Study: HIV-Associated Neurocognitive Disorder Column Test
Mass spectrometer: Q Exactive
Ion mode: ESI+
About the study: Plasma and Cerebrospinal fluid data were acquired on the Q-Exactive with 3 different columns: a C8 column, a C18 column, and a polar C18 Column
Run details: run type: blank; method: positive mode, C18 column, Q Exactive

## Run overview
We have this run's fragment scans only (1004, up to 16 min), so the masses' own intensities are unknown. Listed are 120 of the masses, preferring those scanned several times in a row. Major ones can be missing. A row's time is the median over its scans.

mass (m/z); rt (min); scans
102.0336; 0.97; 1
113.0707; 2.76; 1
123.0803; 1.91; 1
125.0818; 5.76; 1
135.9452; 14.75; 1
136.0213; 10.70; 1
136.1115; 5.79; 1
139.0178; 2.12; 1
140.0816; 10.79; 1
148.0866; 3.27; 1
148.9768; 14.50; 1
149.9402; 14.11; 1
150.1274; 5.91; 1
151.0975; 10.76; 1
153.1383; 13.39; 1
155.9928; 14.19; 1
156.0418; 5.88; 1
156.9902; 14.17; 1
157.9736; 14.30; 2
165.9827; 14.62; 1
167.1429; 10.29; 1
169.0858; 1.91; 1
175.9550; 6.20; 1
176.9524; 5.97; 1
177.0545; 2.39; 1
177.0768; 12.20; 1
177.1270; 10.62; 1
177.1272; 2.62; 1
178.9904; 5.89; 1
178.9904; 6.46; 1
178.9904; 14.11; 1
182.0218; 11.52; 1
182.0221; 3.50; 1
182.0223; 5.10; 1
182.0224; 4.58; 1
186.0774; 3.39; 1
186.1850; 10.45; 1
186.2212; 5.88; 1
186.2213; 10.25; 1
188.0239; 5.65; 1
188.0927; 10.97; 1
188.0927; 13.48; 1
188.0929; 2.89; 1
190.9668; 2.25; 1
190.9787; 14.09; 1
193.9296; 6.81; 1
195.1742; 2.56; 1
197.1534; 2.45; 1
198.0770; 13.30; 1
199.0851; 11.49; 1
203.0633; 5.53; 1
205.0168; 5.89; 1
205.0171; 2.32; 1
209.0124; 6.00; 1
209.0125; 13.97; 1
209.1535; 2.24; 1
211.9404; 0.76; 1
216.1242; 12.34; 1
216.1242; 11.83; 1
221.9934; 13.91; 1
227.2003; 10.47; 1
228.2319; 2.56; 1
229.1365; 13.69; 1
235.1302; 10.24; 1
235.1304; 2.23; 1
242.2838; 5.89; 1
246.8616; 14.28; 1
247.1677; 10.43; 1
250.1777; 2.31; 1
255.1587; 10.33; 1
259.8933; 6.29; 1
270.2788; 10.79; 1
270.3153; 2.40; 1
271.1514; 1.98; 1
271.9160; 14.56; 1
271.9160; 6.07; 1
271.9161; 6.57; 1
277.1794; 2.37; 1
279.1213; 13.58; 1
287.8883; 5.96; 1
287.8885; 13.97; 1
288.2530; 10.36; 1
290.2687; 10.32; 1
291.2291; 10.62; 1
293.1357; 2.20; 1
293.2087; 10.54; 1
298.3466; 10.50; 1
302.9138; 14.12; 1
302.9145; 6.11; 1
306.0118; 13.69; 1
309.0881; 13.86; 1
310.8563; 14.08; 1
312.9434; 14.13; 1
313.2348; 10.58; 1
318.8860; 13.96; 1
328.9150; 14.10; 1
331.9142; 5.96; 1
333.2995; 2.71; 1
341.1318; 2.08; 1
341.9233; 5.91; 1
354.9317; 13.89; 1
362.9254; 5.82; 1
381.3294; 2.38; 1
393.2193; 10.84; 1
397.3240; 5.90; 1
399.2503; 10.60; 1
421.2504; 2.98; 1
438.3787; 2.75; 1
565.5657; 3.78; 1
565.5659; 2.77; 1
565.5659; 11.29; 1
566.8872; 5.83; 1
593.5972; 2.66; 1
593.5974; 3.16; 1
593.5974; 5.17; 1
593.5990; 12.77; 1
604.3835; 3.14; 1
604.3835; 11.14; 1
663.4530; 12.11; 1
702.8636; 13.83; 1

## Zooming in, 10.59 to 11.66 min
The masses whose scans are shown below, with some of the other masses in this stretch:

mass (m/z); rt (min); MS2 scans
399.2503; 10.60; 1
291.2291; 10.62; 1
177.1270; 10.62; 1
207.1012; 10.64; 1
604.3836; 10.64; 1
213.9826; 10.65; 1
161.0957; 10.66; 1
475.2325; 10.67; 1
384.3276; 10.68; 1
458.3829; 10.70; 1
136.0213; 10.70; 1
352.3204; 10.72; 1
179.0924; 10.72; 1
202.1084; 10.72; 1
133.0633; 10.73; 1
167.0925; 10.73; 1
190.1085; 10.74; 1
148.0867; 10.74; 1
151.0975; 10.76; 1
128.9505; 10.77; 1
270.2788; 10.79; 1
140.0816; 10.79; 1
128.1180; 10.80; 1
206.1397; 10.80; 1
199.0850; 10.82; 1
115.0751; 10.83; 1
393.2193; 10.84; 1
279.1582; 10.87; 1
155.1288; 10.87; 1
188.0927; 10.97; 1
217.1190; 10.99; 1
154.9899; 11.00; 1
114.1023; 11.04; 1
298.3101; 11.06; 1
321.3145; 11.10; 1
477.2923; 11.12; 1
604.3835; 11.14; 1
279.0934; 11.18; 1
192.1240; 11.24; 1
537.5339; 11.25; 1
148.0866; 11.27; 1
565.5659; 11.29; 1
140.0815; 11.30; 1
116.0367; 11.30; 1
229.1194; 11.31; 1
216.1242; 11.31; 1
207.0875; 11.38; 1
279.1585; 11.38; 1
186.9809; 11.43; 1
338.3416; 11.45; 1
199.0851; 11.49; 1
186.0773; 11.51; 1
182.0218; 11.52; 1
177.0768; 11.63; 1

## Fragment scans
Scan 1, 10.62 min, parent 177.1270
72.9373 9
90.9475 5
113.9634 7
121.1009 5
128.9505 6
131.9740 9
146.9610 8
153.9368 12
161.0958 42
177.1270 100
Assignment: Ion formula C12H17O+; adduct and structure open.

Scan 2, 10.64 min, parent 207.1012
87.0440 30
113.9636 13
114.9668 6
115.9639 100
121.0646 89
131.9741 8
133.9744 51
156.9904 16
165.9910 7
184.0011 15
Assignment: Tentative composition C12H15O3+. Much of the strong signal is not assigned to this ion.

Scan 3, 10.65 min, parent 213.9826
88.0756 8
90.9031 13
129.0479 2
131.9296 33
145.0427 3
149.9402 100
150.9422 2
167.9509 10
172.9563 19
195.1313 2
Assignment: Reads as inorganic or metal-containing ion. Confidence 0.80.

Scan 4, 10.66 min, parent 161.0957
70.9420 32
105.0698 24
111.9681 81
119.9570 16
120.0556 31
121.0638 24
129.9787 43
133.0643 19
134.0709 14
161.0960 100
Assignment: Tentative composition C11H13O+.

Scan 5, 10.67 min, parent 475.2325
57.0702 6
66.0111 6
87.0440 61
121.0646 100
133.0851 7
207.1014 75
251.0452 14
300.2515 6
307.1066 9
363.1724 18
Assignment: Tentative composition C26H35O8+. Confidence 0.65.
Peak formulas, by exact mass:
m/z 207.1014 C12H15O3+
m/z 133.0851 C6H13O3+
m/z 121.0646 C8H9O+
m/z 87.0440 C4H7O2+
m/z 57.0702 C4H9+
Possible structures for C26H34O8 [M+H]+ (probability):
Cc1cc(CCC(=O)OCCOCCOCCOC(=O)CCc2ccc(O)c(C)c2)ccc1O 23%
COc1ccc(CCC(=O)OCCOCCOCCOC(=O)CCc2ccc(OC)cc2)cc1 (in silico) 5%
something else 72%

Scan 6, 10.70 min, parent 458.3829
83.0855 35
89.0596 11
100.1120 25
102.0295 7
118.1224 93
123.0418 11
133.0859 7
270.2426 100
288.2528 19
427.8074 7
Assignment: Ion formula C26H52NO5+; adduct and structure open. Confidence 1.00. Class: Fatty Acyls.
Peak formulas, by exact mass:
m/z 288.2528 C16H34NO3+ (loss of C10H18O2)
m/z 270.2426 C16H32NO2+ (loss of C10H20O3)
m/z 118.1224 C6H16NO+
m/z 100.1120 C6H14N+
m/z 83.0855 C6H11+

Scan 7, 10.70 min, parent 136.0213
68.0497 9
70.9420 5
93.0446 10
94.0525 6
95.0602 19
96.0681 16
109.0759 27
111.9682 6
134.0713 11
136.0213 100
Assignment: Tentative composition C7H6NS+. The call may need more than this one scan.

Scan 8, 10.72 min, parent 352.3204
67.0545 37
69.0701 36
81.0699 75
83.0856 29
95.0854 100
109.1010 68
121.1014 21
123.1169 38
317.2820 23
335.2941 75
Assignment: C22H42NO2+; most likely C22H38O2 as [M+NH4]+. No structure assigned. Confidence 0.91. Class: Fatty Acyls.
Peak formulas, by exact mass:
m/z 335.2941 C22H39O2+ (loss of NH3)
m/z 123.1169 C9H15+
m/z 121.1014 C9H13+
m/z 109.1010 C8H13+
m/z 95.0854 C7H11+
m/z 83.0856 C6H11+
m/z 81.0699 C6H9+
m/z 69.0701 C5H9+
m/z 67.0545 C5H7+

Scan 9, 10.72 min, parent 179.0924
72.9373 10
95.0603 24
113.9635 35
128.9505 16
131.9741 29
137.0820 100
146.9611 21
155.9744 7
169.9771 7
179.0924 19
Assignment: Tentative composition C8H11N4O+. Confidence 0.78.
Peak formulas, by exact mass:
m/z 179.0924 C8H11N4O+ (precursor)
m/z 137.0820 C6H9N4+ (loss of C2H2O)
m/z 95.0603 C5H7N2+ (loss of C3H4N2O)

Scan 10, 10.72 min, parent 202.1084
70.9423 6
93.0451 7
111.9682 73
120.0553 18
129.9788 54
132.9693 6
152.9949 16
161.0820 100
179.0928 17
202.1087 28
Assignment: Ion formula C10H12N5+; adduct and structure open. Much of the strong signal is not assigned to this ion.

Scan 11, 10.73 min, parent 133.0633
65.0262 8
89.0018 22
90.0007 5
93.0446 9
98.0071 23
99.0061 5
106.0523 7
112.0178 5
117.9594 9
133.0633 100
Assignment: Neutral losses: HCN to 106.0523. Low-mass fragments fit 93.0446 C5H5N2+. Formula: undetermined. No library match.

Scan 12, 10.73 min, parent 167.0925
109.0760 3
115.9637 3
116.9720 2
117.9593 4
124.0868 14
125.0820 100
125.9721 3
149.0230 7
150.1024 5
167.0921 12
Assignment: Tentative composition C7H11N4O+. The call may need more than this one scan. Confidence 0.81.
Peak formulas, by exact mass:
m/z 167.0921 C7H11N4O+ (precursor)
m/z 125.0820 C5H9N4+ (loss of C2H2O)
m/z 124.0868 C6H10N3+ (loss of HNCO)
Possible structures for C7H10N4O [M+H]+ (probability):
CC(=O)Nc1nc(C)nc(C)n1 (in silico) 9%
CC(=O)Nc1nnc(C)c(C)n1 (in silico) 6%
something else 85%

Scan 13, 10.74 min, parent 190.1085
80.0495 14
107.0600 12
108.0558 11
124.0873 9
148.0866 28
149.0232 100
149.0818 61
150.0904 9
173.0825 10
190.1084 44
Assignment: Ion formula C9H12N5+; adduct and structure open. Confidence 0.93.
Peak formulas, by exact mass:
m/z 190.1084 C9H12N5+ (precursor)
m/z 173.0825 C9H9N4+ (loss of NH3)
m/z 149.0818 C7H9N4+ (loss of C2H3N)
m/z 148.0866 C8H10N3+ (loss of CH2N2)
m/z 124.0873 C6H10N3+ (loss of C3H2N2)
m/z 108.0558 C5H6N3+ (loss of C4H6N2)
m/z 107.0600 C6H7N2+ (loss of C3H5N3)
m/z 80.0495 C5H6N+ (loss of C4H6N4)

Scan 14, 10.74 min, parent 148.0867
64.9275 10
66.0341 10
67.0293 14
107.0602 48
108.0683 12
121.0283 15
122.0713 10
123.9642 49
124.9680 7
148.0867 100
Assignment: Ion formula C8H10N3+; adduct and structure open. Confidence 1.00.
Peak formulas, by exact mass:
m/z 148.0867 C8H10N3+ (precursor)
m/z 122.0713 C6H8N3+ (loss of C2H2)
m/z 108.0683 C6H8N2+•
m/z 107.0602 C6H7N2+ (loss of C2H3N)
m/z 67.0293 C3H3N2+ (loss of C5H7N)
m/z 66.0341 C4H4N+ (loss of C4H6N2)

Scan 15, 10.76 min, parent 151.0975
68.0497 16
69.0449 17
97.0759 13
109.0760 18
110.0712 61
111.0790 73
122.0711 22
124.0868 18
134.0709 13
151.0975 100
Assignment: Ion formula C7H11N4+; adduct and structure open. Confidence 0.99.
Peak formulas, by exact mass:
m/z 151.0975 C7H11N4+ (precursor)
m/z 134.0709 C7H8N3+ (loss of NH3)
m/z 124.0868 C6H10N3+ (loss of HCN)
m/z 122.0711 C6H8N3+ (loss of CH3N)
m/z 110.0712 C5H8N3+ (loss of C2H3N)
m/z 109.0760 C6H9N2+ (loss of CH2N2)
m/z 97.0759 C5H9N2+ (loss of C2H2N2)
m/z 69.0449 C3H5N2+ (loss of C4H6N2)
m/z 68.0497 C4H6N+ (loss of C3H5N3)

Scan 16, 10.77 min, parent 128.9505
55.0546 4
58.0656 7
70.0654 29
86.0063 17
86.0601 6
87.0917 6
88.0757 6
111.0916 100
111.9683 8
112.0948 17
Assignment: Formula: undetermined. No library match.

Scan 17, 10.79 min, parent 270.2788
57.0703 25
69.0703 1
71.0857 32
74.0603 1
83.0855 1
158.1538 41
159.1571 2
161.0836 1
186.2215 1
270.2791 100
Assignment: C17H36NO+; most likely C17H35NO as [M+H]+. No structure assigned. Confidence 0.97.
Peak formulas, by exact mass:
m/z 270.2791 C17H36NO+ (precursor)
m/z 158.1538 C9H20NO+ (loss of C8H16)
m/z 71.0857 C5H11+ (loss of C12H25NO)
m/z 57.0703 C4H9+
Possible structures for C17H35NO [M+H]+ (probability):
N,N-bis(2-ethylhexyl)formamide, CCCCC(CC)CN(C=O)CC(CC)CCCC 15%
N,N-dioctylformamide, CCCCCCCCN(C=O)CCCCCCCC 6%
N-octylnonanamide, CCCCCCCCNC(=O)CCCCCCCC 4%
something else 75%

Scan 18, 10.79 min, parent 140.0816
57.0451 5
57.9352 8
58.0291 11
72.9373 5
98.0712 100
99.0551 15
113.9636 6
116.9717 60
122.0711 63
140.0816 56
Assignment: C6H10N3O+; most likely C6H9N3O as [M+H]+. No structure assigned. Confidence 0.85.
Peak formulas, by exact mass:
m/z 140.0816 C6H10N3O+ (precursor)
m/z 122.0711 C6H8N3+ (loss of H2O)
m/z 99.0551 C4H7N2O+ (loss of C2H3N)
m/z 98.0712 C4H8N3+ (loss of C2H2O)
m/z 58.0291 C2H4NO+ (loss of C4H6N2)
m/z 57.0451 C2H5N2+ (loss of C4H5NO)

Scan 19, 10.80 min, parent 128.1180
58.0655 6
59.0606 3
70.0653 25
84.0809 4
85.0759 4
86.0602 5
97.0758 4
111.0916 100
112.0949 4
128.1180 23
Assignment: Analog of 1-Methylhistamine (Cn1cnc(CCN)c1); mass difference +2.0157, +H2. So [M+H]+ of C6H13N3. The link is tentative.
Peak formulas, by exact mass:
m/z 128.1180 C6H14N3+ (precursor)
m/z 111.0916 C6H11N2+ (loss of NH3)
m/z 97.0758 C5H9N2+ (loss of CH5N)
m/z 84.0809 C5H10N+ (loss of CH4N2)
m/z 70.0653 C4H8N+ (loss of C2H6N2)
m/z 58.0655 C3H8N+ (loss of C3H6N2)

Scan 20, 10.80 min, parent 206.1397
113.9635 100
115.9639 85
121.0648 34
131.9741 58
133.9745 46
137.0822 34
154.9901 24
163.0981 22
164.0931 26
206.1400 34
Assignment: Tentative composition C10H16N5+. This ion alone may not settle the call. Much of the strong signal is not assigned to this ion.

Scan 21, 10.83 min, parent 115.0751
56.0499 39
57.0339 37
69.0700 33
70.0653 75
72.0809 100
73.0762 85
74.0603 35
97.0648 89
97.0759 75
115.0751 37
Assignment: Neutral losses: H2O to 97.0648, CH2O2 to 69.0700. Low-mass fragments fit 97.0648 C6H9O+, 74.0603 C3H8NO+, 73.0762 C3H9N2+, 70.0653 C4H8N+, 69.0700 C5H9+, 57.0339 C3H5O+, 56.0499 C3H6N+. Possible markers: 70.0653 (proline immonium). Formula: undetermined. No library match.

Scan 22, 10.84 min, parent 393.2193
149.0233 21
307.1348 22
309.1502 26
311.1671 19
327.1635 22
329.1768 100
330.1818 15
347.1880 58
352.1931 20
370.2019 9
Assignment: Formula: undetermined. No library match.

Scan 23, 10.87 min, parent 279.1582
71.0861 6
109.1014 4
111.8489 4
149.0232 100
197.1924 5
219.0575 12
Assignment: C16H23O4+; most likely C16H22O4 as [M+H]+. No structure assigned. Confidence 0.97.
Peak formulas, by exact mass:
m/z 149.0232 C8H5O3+ (loss of C8H18O)
m/z 109.1014 C8H13+ (loss of C8H10O4)
m/z 71.0861 C5H11+

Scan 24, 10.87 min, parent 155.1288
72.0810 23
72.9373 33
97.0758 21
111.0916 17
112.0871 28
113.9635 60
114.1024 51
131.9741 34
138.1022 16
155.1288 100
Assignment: Ion formula C7H15N4+; adduct and structure open. Confidence 1.00.
Peak formulas, by exact mass:
m/z 155.1288 C7H15N4+ (precursor)
m/z 138.1022 C7H12N3+ (loss of NH3)
m/z 114.1024 C5H12N3+ (loss of C2H3N)
m/z 112.0871 C5H10N3+ (loss of C2H5N)
m/z 111.0916 C6H11N2+ (loss of CH4N2)
m/z 97.0758 C5H9N2+ (loss of C2H6N2)
m/z 72.0810 C4H10N+ (loss of C3H5N3)

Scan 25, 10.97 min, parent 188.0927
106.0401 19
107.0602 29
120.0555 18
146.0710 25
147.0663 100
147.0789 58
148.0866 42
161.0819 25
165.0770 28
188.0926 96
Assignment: Ion formula C9H10N5+; adduct and structure open. Confidence 0.97.
Peak formulas, by exact mass:
m/z 188.0926 C9H10N5+ (precursor)
m/z 161.0819 C8H9N4+ (loss of HCN)
m/z 148.0866 C8H10N3+ (loss of CN2)
m/z 147.0789 C8H9N3+•
m/z 147.0663 C7H7N4+ (loss of C2H3N)
m/z 146.0710 C8H8N3+ (loss of CH2N2)
m/z 120.0555 C6H6N3+ (loss of C3H4N2)
m/z 107.0602 C6H7N2+ (loss of C3H3N3)
m/z 106.0401 C5H4N3+ (loss of C4H6N2)

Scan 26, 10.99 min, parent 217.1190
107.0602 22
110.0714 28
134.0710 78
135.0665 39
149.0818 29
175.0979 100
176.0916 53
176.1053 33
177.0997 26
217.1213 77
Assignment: Tentative composition C10H13N6+. Confidence 0.74.
Peak formulas, by exact mass:
m/z 217.1213 C10H13N6+ (precursor)
m/z 176.1053 C9H12N4+•
m/z 175.0979 C9H11N4+ (loss of CH2N2)
m/z 149.0818 C7H9N4+ (loss of C3H4N2)
m/z 135.0665 C6H7N4+ (loss of C4H6N2)
m/z 134.0710 C7H8N3+ (loss of C3H5N3)
m/z 110.0714 C5H8N3+ (loss of C5H5N3)
m/z 107.0602 C6H7N2+ (loss of C4H6N4)

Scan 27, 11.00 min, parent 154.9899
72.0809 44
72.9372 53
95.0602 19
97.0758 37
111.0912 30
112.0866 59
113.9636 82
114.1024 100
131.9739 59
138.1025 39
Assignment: Formula: undetermined. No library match.

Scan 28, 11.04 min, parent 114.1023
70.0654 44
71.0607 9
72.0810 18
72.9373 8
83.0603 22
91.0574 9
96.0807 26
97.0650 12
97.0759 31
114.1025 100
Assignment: Ion formula C5H12N3+; adduct and structure open. Confidence 1.00.
Peak formulas, by exact mass:
m/z 114.1025 C5H12N3+ (precursor)
m/z 97.0759 C5H9N2+ (loss of NH3)
m/z 83.0603 C4H7N2+ (loss of CH5N)
m/z 72.0810 C4H10N+ (loss of CH2N2)
m/z 71.0607 C3H7N2+ (loss of C2H5N)
m/z 70.0654 C4H8N+ (loss of CH4N2)

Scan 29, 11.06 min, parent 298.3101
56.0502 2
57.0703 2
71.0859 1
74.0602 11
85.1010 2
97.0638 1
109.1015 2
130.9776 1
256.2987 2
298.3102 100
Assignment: C19H40NO+; most likely C19H39NO as [M+H]+. No structure assigned. Confidence 0.94.
Peak formulas, by exact mass:
m/z 298.3102 C19H40NO+ (precursor)
m/z 256.2987 C17H38N+ (loss of C2H2O)
m/z 109.1015 C8H13+
m/z 97.0638 C6H9O+
m/z 85.1010 C6H13+
m/z 74.0602 C3H8NO+
m/z 71.0859 C5H11+
m/z 57.0703 C4H9+
m/z 56.0502 C3H6N+
Possible structures for C19H39NO [M+H]+ (probability):
N-hexadecyl-N-methylacetamide, CCCCCCCCCCCCCCCCN(C)C(C)=O 18%
something else 82%

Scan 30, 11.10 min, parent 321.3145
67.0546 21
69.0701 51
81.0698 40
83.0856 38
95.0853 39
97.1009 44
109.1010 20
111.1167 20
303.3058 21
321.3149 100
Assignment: C22H41O+; most likely C22H42O2 as [M+H-H2O]+. No structure assigned. Confidence 0.84. Class: Fatty Acyls.
Peak formulas, by exact mass:
m/z 321.3149 C22H41O+ (precursor)
m/z 111.1167 C8H15+
m/z 109.1010 C8H13+
m/z 97.1009 C7H13+
m/z 95.0853 C7H11+
m/z 83.0856 C6H11+
m/z 81.0698 C6H9+
m/z 69.0701 C5H9+
m/z 67.0546 C5H7+

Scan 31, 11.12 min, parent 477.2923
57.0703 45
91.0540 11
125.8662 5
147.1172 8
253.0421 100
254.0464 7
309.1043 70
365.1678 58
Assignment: Tentative composition C28H43FO3P+. Confidence 0.62.
Peak formulas, by exact mass:
m/z 365.1678 C20H27FO3P+ (loss of C8H16)
m/z 309.1043 C16H19FO3P+ (loss of C12H24)
m/z 253.0421 C12H11FO3P+
m/z 91.0540 C7H7+
m/z 57.0703 C4H9+
Possible structures for C28H42FO3P [M+H]+ (probability):
CC(C)(C)c1ccc(OP(=O)(F)Oc2ccc(C(C)(C)C)cc2C(C)(C)C)c(C(C)(C)C)c1 31%
something else 69%

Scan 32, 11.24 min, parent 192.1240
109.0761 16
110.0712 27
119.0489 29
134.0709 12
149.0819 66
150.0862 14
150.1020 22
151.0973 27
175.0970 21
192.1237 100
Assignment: Tentative composition C9H14N5+. Confidence 0.88.
Peak formulas, by exact mass:
m/z 192.1237 C9H14N5+ (precursor)
m/z 175.0970 C9H11N4+ (loss of NH3)
m/z 151.0973 C7H11N4+ (loss of C2H3N)
m/z 150.1020 C8H12N3+ (loss of CH2N2)
m/z 149.0819 C7H9N4+ (loss of C2H5N)
m/z 134.0709 C7H8N3+ (loss of C2H6N2)
m/z 110.0712 C5H8N3+ (loss of C4H6N2)
m/z 109.0761 C6H9N2+ (loss of C3H5N3)

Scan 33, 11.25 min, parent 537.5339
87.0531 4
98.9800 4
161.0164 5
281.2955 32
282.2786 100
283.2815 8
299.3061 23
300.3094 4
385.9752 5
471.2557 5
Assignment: [M+H]+ of C34H68N2O2; a weak lead is N-[2-(hexadecanoylamino)ethyl]hexadecanamide, CCCCCCCCCCCCCCCC(=O)NCCNC(=O)CCCCCCCCCCCCCCC or something close to it. Confidence 0.68. Class: Fatty Acyls.
Peak formulas, by exact mass:
m/z 299.3061 C18H39N2O+
m/z 282.2786 C18H36NO+
m/z 281.2955 C18H37N2+

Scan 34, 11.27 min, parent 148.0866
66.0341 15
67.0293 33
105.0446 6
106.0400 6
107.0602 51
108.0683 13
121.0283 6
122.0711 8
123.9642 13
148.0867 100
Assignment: Ion formula C8H10N3+; adduct and structure open. Confidence 0.93.
Peak formulas, by exact mass:
m/z 148.0867 C8H10N3+ (precursor)
m/z 122.0711 C6H8N3+ (loss of C2H2)
m/z 108.0683 C6H8N2+•
m/z 107.0602 C6H7N2+ (loss of C2H3N)
m/z 106.0400 C5H4N3+ (loss of C3H6)
m/z 105.0446 C6H5N2+ (loss of C2H5N)
m/z 67.0293 C3H3N2+ (loss of C5H7N)
m/z 66.0341 C4H4N+ (loss of C4H6N2)

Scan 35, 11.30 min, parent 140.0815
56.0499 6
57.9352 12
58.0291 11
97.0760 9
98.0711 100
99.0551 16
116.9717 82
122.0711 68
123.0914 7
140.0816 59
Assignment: C6H10N3O+; most likely C6H9N3O as [M+H]+. No structure assigned. Confidence 0.98. Class: Organonitrogen compounds.
Peak formulas, by exact mass:
m/z 140.0816 C6H10N3O+ (precursor)
m/z 122.0711 C6H8N3+ (loss of H2O)
m/z 99.0551 C4H7N2O+ (loss of C2H3N)
m/z 98.0711 C4H8N3+ (loss of C2H2O)
m/z 97.0760 C5H9N2+ (loss of HNCO)
m/z 58.0291 C2H4NO+ (loss of C4H6N2)
m/z 56.0499 C3H6N+ (loss of C3H4N2O)

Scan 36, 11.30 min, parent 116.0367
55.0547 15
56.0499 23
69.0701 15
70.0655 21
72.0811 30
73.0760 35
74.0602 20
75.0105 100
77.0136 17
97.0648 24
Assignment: Formula: undetermined. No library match.

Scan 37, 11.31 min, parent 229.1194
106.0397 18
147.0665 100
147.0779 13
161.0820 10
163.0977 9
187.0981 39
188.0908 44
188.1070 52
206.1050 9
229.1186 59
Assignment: Tentative composition C11H13N6+. Confidence 0.57.
Peak formulas, by exact mass:
m/z 229.1186 C11H13N6+ (precursor)
m/z 187.0981 C10H11N4+ (loss of CH2N2)
m/z 163.0977 C8H11N4+ (loss of C3H2N2)
m/z 161.0820 C8H9N4+ (loss of C3H4N2)
m/z 147.0665 C7H7N4+ (loss of C4H6N2)
m/z 106.0397 C5H4N3+ (loss of C6H9N3)

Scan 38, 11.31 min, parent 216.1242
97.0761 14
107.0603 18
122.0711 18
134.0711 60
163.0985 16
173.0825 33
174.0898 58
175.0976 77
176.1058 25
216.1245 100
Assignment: Tentative composition C11H14N5+. The call may need more than this one scan. Confidence 0.84.
Peak formulas, by exact mass:
m/z 216.1245 C11H14N5+ (precursor)
m/z 176.1058 C9H12N4+•
m/z 175.0976 C9H11N4+ (loss of C2H3N)
m/z 174.0898 C9H10N4+•
m/z 173.0825 C9H9N4+ (loss of C2H5N)
m/z 163.0985 C8H11N4+ (loss of C3H3N)
m/z 134.0711 C7H8N3+ (loss of C4H6N2)
m/z 122.0711 C6H8N3+ (loss of C5H6N2)
m/z 107.0603 C6H7N2+ (loss of C5H7N3)
m/z 97.0761 C5H9N2+ (loss of C6H5N3)

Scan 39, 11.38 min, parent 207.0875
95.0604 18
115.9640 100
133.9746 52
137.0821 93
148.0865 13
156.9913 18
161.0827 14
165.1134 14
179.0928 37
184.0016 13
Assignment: Tentative composition C9H11N4O2+. The call may need more than this one scan.

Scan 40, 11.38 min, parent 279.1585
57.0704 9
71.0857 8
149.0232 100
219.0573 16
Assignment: [M+H]+ of C16H22O4; a weak lead is Diisobutyl phthalate, CC(C)COC(=O)c1ccccc1C(=O)OCC(C)C or something close to it. Confidence 0.53. Class: Benzene and substituted derivatives.
Peak formulas, by exact mass:
m/z 149.0232 C8H5O3+ (loss of C8H18O)
m/z 71.0857 C5H11+
m/z 57.0704 C4H9+

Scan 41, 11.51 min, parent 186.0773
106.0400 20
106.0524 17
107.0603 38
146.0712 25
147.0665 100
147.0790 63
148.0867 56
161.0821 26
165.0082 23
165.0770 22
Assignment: Low-mass fragments fit 107.0603 C6H7N2+, 106.0400 C5H4N3+. Formula: undetermined. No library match.

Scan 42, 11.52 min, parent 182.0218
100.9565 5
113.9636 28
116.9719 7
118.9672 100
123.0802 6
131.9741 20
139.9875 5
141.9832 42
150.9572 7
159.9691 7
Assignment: Reads as inorganic or metal-containing ion. Confidence 0.80.

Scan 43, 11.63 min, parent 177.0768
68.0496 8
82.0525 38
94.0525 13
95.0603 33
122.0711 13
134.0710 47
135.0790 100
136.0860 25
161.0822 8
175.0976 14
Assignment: Tentative composition C8H9N4O+. Confidence 0.85.
Peak formulas, by exact mass:
m/z 135.0790 C7H9N3+•
m/z 134.0710 C7H8N3+ (loss of HNCO)
m/z 122.0711 C6H8N3+ (loss of C2HNO)
m/z 95.0603 C5H7N2+ (loss of C3H2N2O)
m/z 94.0525 C5H6N2+•
m/z 68.0496 C4H6N+ (loss of C4H3N3O)

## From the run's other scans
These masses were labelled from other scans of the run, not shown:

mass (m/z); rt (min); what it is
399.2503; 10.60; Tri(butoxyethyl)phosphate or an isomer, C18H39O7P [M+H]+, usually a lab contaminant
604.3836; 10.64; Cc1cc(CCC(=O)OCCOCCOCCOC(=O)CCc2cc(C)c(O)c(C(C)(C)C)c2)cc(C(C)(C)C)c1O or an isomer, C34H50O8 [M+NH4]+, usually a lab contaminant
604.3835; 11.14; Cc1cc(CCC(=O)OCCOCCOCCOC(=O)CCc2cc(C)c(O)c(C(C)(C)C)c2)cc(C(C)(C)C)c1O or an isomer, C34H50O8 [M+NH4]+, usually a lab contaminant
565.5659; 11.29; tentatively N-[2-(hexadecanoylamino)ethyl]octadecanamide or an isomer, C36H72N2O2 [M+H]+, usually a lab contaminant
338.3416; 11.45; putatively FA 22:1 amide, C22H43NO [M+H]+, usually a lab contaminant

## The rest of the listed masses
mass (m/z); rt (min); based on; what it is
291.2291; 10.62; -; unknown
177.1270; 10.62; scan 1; probably C12H17O+
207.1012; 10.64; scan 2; tentatively C12H15O3+ (the spectrum may be mixed)
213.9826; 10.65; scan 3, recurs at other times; probably an inorganic or metal-containing ion (perhaps background, or a peak's tail)
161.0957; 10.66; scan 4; tentatively C11H13O+
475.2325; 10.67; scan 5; tentatively C26H35O8+
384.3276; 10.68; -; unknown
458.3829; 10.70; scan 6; C26H52NO5+
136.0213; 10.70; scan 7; tentatively C7H6NS+
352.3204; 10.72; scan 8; probably C22H38O2 [M+NH4]+
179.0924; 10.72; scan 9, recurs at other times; tentatively C8H11N4O+ (perhaps background, or a peak's tail)
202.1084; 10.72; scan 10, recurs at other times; probably C10H12N5+ (the spectrum may be mixed) (perhaps background, or a peak's tail)
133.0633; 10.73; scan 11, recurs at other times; unknown (perhaps background, or a peak's tail)
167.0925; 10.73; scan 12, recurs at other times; tentatively C7H11N4O+ (perhaps background, or a peak's tail)
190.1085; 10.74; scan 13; C9H12N5+
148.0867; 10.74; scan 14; C8H10N3+
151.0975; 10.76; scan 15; C7H11N4+
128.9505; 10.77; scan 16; unknown
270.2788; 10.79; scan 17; probably C17H35NO [M+H]+
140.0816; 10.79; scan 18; probably C6H9N3O [M+H]+
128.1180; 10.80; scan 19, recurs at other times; probably C6H13N3 [M+H]+ (perhaps background, or a peak's tail)
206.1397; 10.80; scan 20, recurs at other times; tentatively C10H16N5+ (the spectrum may be mixed) (perhaps background, or a peak's tail)
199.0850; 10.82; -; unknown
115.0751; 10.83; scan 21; unknown
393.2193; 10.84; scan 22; unknown
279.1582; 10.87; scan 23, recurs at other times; probably C16H22O4 [M+H]+ (perhaps background, or a peak's tail)
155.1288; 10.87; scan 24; C7H15N4+
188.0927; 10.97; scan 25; C9H10N5+
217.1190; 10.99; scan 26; tentatively C10H13N6+
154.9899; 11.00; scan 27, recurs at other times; unknown (perhaps background, or a peak's tail)
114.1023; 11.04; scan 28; C5H12N3+
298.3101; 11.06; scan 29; probably C19H39NO [M+H]+
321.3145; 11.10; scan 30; probably C22H42O2 [M+H-H2O]+
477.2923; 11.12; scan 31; tentatively C28H43FO3P+
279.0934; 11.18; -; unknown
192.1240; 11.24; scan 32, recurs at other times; tentatively C9H14N5+ (perhaps background, or a peak's tail)
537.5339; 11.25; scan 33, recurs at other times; tentatively N-[2-(hexadecanoylamino)ethyl]hexadecanamide or an isomer, C34H68N2O2 [M+H]+, usually a lab contaminant (perhaps background, or a peak's tail)
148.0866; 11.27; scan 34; C8H10N3+
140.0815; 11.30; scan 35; probably C6H9N3O [M+H]+
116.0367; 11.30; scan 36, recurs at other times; unknown (perhaps background, or a peak's tail)
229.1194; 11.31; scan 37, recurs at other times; tentatively C11H13N6+ (perhaps background, or a peak's tail)
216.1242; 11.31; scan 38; tentatively C11H14N5+
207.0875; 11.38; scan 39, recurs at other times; tentatively C9H11N4O2+ (perhaps background, or a peak's tail)
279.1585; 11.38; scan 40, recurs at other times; tentatively Diisobutyl phthalate or an isomer, C16H22O4 [M+H]+, usually a lab contaminant (perhaps background, or a peak's tail)
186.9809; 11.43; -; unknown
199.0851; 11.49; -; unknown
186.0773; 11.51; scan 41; unknown
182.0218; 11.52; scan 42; probably an inorganic or metal-containing ion
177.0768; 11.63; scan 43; tentatively C8H9N4O+